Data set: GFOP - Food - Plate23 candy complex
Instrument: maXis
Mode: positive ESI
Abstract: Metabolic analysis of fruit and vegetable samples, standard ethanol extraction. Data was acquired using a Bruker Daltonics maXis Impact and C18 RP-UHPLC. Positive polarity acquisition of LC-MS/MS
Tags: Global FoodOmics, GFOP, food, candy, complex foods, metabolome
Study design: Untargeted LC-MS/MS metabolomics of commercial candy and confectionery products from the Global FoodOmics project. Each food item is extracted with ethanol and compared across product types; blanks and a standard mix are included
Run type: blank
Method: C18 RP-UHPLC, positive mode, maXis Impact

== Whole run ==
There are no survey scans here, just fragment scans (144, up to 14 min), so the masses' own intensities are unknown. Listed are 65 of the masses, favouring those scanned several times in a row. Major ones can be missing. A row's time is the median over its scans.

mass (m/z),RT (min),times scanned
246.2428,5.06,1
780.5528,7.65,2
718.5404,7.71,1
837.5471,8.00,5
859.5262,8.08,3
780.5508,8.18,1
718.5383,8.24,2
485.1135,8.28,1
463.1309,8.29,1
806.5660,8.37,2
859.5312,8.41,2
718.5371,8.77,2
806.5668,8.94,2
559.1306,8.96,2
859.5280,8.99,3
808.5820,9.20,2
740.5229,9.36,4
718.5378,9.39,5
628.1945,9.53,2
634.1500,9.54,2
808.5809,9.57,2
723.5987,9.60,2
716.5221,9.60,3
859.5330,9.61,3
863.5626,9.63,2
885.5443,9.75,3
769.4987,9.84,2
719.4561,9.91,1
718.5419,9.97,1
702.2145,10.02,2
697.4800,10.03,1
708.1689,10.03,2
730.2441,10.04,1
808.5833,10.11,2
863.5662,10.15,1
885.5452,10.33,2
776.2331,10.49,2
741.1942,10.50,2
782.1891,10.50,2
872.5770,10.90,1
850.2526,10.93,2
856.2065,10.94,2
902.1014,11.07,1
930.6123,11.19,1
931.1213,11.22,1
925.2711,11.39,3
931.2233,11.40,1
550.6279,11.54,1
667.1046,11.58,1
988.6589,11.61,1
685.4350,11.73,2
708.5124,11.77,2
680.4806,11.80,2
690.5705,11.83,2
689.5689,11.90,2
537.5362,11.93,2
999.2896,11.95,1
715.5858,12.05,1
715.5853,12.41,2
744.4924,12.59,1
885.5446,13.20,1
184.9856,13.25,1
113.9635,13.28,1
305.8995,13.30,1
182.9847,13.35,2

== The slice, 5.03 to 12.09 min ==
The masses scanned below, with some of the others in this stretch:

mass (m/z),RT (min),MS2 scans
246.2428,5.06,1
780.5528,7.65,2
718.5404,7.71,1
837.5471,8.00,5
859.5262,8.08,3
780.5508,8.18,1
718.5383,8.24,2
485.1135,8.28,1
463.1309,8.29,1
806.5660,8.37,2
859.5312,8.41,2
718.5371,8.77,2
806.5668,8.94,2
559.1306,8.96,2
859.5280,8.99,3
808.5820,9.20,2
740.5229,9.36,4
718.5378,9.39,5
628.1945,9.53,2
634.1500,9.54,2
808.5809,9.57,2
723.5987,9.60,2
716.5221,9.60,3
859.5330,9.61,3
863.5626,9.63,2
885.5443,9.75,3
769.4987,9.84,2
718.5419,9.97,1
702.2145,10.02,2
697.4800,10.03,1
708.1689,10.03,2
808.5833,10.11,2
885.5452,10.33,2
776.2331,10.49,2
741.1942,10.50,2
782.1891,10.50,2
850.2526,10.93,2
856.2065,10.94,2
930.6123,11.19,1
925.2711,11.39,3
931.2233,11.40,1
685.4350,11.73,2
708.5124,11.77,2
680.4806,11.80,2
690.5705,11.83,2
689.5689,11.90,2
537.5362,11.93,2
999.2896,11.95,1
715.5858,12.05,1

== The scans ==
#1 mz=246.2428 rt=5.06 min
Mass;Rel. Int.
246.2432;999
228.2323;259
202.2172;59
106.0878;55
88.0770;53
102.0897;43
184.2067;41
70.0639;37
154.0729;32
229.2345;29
The ion is C14H32NO2+. This scan alone may not settle the call.

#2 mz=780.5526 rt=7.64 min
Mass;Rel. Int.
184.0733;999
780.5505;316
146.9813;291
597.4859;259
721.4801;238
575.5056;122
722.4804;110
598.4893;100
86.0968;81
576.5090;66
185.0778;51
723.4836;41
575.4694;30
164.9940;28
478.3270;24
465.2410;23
Best ion formula, uncertain: C42H80NNaO8P+. Class: Glycerophospholipids.
Assigned peaks: 780.5505 precursor; 722.4804 C39H72NaO8P+•; 575.5056 C40H65NO+•; 146.9813 C2H5NaO4P+; 86.0968 C5H12N+

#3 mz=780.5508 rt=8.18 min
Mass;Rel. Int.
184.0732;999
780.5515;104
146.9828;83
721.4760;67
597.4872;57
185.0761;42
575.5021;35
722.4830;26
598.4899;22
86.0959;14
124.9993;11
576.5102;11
Best ion formula, uncertain: C42H80NNaO8P+. Class: Glycerophospholipids.
Assigned peaks: 780.5515 precursor; 721.4760 C39H71NaO8P+ loss of C3H9N; 597.4872 C39H65O4+; 146.9828 C4H4O4P+

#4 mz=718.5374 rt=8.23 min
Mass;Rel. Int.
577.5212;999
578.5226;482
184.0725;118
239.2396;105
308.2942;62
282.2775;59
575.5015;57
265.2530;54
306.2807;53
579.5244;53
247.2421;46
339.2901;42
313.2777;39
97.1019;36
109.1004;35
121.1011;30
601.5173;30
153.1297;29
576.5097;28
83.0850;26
The ion is C39H77NO8P+.

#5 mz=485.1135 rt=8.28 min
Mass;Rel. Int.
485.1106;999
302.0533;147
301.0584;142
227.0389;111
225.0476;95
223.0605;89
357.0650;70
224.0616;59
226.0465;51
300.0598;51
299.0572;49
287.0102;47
Best ion formula, uncertain: C23H21F3N2NaO3S+. This ion alone may not settle the call.

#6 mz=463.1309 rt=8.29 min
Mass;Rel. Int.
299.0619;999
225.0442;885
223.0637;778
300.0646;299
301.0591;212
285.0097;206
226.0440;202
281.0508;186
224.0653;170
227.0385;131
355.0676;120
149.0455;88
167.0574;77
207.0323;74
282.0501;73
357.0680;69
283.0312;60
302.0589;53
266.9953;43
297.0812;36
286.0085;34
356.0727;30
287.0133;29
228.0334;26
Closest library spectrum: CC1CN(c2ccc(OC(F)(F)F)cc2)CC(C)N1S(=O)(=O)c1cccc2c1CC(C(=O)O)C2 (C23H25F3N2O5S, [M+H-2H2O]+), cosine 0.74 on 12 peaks; too weak to name it. Formula: undetermined.

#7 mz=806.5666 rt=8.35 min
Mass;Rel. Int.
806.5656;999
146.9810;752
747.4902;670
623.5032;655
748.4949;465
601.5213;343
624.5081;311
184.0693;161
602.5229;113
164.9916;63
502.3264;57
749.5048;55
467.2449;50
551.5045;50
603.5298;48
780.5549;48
Best ion formula, uncertain: C44H82NNaO8P+. Class: Glycerophospholipids.
Assigned peaks: 806.5656 precursor; 749.5048 C41H75NaO8P+ loss of C3H7N; 748.4949 C41H74NaO8P+•; 747.4902 C41H73NaO8P+ loss of C3H9N; 623.5032 C41H67O4+; 601.5213 C42H67NO+•; 164.9916 C2H7NaO5P+; 146.9810 C2H5NaO4P+

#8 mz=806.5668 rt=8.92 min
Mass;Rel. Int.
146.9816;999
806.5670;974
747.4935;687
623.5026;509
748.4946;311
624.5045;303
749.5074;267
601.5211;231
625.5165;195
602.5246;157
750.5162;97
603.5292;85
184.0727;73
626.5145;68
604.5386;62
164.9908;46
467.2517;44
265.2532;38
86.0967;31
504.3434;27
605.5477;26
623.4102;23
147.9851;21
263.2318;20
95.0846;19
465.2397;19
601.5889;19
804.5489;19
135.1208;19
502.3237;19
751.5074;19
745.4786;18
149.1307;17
Best ion formula, uncertain: C44H82NNaO8P+. Class: Glycerophospholipids.
Assigned peaks: 806.5670 precursor; 749.5074 C41H75NaO8P+ loss of C3H7N; 747.4935 C41H73NaO8P+ loss of C3H9N; 626.5145 C40H68NO4+; 624.5045 C35H72NNaO4P+; 601.5211 C42H67NO+•; 164.9908 C2H7NaO5P+; 146.9816 C2H5NaO4P+

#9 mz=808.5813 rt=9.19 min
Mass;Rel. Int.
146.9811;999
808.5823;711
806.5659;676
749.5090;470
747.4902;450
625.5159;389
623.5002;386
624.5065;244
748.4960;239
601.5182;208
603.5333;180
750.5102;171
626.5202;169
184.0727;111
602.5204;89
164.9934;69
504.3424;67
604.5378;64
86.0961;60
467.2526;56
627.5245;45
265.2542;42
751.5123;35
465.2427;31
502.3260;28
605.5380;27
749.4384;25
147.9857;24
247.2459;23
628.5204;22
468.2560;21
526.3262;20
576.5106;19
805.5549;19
Best ion formula, uncertain: C44H84NNaO8P+. Class: Glycerophospholipids.
Assigned peaks: 808.5823 precursor; 749.5090 C41H75NaO8P+ loss of C3H9N; 601.5182 C39H69O4+; 467.2526 C23H41NaO6P+; 146.9811 C2H5NaO4P+; 86.0961 C5H12N+

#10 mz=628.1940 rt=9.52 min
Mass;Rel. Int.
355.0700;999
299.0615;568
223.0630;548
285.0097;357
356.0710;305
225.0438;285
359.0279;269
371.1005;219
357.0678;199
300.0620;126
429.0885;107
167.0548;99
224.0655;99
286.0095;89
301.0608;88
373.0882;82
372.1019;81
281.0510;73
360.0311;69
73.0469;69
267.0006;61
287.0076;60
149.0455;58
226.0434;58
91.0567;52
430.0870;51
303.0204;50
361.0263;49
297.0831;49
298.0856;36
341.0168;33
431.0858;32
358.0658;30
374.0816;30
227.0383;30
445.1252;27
Likely siloxane background ion.

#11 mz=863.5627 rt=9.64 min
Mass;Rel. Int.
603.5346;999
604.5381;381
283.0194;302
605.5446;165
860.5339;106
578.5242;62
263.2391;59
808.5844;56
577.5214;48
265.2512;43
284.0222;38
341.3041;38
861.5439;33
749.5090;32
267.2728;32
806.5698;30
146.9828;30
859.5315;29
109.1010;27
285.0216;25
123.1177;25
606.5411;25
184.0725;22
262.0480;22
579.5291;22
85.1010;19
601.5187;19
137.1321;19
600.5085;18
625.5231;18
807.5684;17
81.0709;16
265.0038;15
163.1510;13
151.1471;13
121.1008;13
Ion C45H84O13P+, likely [M+H]+ of C45H83O13P; structure open.
Assigned peaks: 605.5446 C39H73O4+; 603.5346 C39H71O4+; 283.0194 C8H12O9P+; 265.2512 C18H33O+

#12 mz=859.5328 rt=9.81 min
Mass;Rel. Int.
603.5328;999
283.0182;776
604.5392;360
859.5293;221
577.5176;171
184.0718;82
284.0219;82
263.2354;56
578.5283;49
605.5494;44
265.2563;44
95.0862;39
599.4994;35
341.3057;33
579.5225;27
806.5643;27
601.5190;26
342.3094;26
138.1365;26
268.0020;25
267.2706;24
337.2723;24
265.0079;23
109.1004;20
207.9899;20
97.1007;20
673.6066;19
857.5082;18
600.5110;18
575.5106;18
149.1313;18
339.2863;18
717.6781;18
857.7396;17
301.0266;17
Best ion formula, uncertain: C43H81NaO13P+.
Assigned peaks: 859.5293 precursor; 283.0182 C6H13NaO9P+; 263.2354 C18H31O+

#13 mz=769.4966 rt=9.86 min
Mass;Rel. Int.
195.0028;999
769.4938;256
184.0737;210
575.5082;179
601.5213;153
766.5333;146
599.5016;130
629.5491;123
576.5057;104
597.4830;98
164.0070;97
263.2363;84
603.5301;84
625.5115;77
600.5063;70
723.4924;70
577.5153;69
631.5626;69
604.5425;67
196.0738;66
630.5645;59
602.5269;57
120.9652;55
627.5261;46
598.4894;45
Ion C40H75NaO10P+, likely [M+Na]+ of C40H75O10P; structure open. Class: Glycerophospholipids. This scan alone may not settle the call.
Assigned peaks: 769.4938 precursor; 723.4924 C39H73NaO8P+ loss of CH2O2; 629.5491 C39H74NaO4+; 263.2363 C18H31O+; 195.0028 C3H9NaO6P+

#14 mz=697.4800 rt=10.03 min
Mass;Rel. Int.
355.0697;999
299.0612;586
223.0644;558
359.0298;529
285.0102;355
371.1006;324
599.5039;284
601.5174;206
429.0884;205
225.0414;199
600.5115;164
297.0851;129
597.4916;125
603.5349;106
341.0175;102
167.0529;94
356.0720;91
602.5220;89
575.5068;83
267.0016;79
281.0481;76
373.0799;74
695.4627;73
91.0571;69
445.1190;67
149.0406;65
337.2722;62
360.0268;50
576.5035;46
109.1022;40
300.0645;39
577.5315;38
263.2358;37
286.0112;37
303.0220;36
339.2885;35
Likely siloxane background ion.

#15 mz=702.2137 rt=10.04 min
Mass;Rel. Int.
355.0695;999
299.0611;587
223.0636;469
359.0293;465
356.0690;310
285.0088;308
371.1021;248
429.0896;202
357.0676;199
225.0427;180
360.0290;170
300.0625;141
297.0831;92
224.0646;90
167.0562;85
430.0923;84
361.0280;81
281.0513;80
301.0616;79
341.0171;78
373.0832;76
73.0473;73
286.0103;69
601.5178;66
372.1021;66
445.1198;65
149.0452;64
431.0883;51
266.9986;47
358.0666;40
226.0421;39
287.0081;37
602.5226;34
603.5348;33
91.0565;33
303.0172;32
Likely siloxane background ion.

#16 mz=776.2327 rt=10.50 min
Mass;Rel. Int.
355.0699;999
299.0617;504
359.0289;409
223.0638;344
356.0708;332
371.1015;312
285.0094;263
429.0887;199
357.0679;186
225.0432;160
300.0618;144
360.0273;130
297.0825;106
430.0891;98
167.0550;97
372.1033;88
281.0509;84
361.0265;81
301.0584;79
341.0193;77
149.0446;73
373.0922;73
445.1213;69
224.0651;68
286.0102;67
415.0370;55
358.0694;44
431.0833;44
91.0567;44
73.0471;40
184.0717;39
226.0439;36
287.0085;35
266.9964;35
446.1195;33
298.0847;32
Likely siloxane background ion.

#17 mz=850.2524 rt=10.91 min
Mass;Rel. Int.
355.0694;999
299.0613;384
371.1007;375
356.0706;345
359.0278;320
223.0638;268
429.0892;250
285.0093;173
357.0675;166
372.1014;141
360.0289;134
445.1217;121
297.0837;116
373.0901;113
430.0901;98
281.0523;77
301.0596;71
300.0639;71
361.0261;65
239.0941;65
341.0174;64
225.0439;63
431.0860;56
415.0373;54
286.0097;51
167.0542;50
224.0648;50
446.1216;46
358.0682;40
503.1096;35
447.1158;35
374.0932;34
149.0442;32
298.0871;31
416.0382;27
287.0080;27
Likely siloxane background ion.

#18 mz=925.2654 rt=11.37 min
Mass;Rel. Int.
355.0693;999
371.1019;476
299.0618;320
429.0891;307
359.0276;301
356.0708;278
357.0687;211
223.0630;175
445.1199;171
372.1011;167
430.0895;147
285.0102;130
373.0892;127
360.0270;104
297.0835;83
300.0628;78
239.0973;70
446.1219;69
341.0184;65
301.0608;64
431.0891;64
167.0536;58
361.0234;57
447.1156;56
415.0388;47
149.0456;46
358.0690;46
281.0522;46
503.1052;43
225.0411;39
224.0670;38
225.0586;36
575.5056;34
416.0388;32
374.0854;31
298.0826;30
Likely siloxane background ion.

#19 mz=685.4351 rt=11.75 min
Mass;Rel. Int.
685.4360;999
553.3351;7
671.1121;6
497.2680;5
Best ion formula, uncertain: C42H63NaO4P+. This ion alone may not settle the call.

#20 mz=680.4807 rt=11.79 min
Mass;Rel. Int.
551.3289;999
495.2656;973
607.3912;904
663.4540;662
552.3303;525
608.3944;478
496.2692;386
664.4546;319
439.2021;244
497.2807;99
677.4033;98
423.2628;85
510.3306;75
Likely Tris(2,4-di-tert-butylphenyl)phosphate, CC(C)(C)c1ccc(OP(=O)(Oc2ccc(C(C)(C)C)cc2C(C)(C)C)Oc2ccc(C(C)(C)C)cc2C(C)(C)C)c(C(C)(C)C)c1 (C42H63O4P, [M+NH4]+). Class: Organic phosphoric acids and derivatives.
Assigned peaks: 663.4540 C42H64O4P+ loss of NH3; 608.3944 C38H57O4P+•; 607.3912 C38H56O4P+ loss of C4H11N; 551.3289 C34H48O4P+; 497.2807 C30H42O4P+; 495.2656 C30H40O4P+; 439.2021 C26H32O4P+; 423.2628 C24H40O4P+
Chance of each structure for C42H63O4P [M+NH4]+: Tris(2,4-di-tert-butylphenyl)phosphate, CC(C)(C)c1ccc(OP(=O)(Oc2ccc(C(C)(C)C)cc2C(C)(C)C)Oc2ccc(C(C)(C)C)cc2C(C)(C)C)c(C(C)(C)C)c1, p=80%; none of these, p=20%

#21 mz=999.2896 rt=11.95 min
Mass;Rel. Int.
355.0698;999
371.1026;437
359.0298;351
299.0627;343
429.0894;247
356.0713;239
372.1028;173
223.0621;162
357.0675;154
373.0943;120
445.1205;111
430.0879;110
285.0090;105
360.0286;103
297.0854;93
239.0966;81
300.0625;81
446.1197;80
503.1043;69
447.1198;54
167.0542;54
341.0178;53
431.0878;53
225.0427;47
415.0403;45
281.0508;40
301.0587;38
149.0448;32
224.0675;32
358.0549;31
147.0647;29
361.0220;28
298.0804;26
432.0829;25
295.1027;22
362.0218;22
Likely siloxane background ion.

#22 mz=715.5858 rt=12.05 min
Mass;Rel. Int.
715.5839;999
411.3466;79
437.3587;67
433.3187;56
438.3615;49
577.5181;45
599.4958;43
Best ion formula, uncertain: C43H80NaO6+.
Assigned peaks: 715.5839 precursor; 599.4958 C37H68NaO4+; 411.3466 C25H47O4+

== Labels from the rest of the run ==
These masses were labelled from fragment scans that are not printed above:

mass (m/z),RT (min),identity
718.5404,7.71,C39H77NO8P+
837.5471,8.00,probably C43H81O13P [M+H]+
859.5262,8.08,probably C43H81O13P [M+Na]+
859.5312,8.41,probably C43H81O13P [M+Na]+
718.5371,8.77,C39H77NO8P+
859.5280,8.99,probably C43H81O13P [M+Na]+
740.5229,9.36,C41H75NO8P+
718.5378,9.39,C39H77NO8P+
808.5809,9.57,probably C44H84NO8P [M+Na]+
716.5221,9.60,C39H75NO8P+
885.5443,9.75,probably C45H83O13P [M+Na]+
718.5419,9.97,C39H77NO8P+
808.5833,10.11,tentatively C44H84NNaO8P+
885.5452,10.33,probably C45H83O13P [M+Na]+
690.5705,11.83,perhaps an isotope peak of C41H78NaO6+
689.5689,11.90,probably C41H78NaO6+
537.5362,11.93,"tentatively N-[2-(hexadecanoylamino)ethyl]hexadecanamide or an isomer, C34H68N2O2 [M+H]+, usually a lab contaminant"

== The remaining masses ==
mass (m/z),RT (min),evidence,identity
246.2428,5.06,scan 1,probably C14H32NO2+
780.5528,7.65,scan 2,tentatively C42H80NNaO8P+
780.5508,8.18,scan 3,tentatively C42H80NNaO8P+
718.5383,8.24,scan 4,probably C39H77NO8P+
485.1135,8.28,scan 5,tentatively C23H21F3N2NaO3S+
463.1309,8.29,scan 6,no label
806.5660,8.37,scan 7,tentatively C44H82NNaO8P+
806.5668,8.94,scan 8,tentatively C44H82NNaO8P+
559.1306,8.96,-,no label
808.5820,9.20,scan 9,tentatively C44H84NNaO8P+
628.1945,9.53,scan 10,probably a siloxane background ion
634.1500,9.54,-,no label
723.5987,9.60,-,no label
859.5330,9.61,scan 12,tentatively C43H81NaO13P+
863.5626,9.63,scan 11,probably C45H83O13P [M+H]+
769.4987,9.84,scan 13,probably C40H75O10P [M+Na]+
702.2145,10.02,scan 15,probably a siloxane background ion
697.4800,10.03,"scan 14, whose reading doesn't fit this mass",no label
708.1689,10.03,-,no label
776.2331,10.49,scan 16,probably a siloxane background ion
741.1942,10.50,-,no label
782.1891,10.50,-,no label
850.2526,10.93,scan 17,probably a siloxane background ion
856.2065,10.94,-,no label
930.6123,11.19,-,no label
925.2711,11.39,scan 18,probably a siloxane background ion
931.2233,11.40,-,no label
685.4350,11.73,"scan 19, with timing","probably [M+Na]+ of the molecule that gives 680.4806 (likely Tris(2,4-di-tert-butylphenyl)phosphate), usually a lab contaminant"
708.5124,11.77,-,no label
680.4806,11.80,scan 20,"likely Tris(2,4-di-tert-butylphenyl)phosphate, C42H63O4P [M+NH4]+, usually a lab contaminant"
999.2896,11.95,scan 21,probably a siloxane background ion
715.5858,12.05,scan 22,tentatively C43H80NaO6+

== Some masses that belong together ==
- At 11.80 min, 2 masses probably come from one molecule, likely Tris(2,4-di-tert-butylphenyl)phosphate (C42H63O4P), usually a lab contaminant: 680.4806 [M+NH4]+ and 685.4350 [M+Na]+.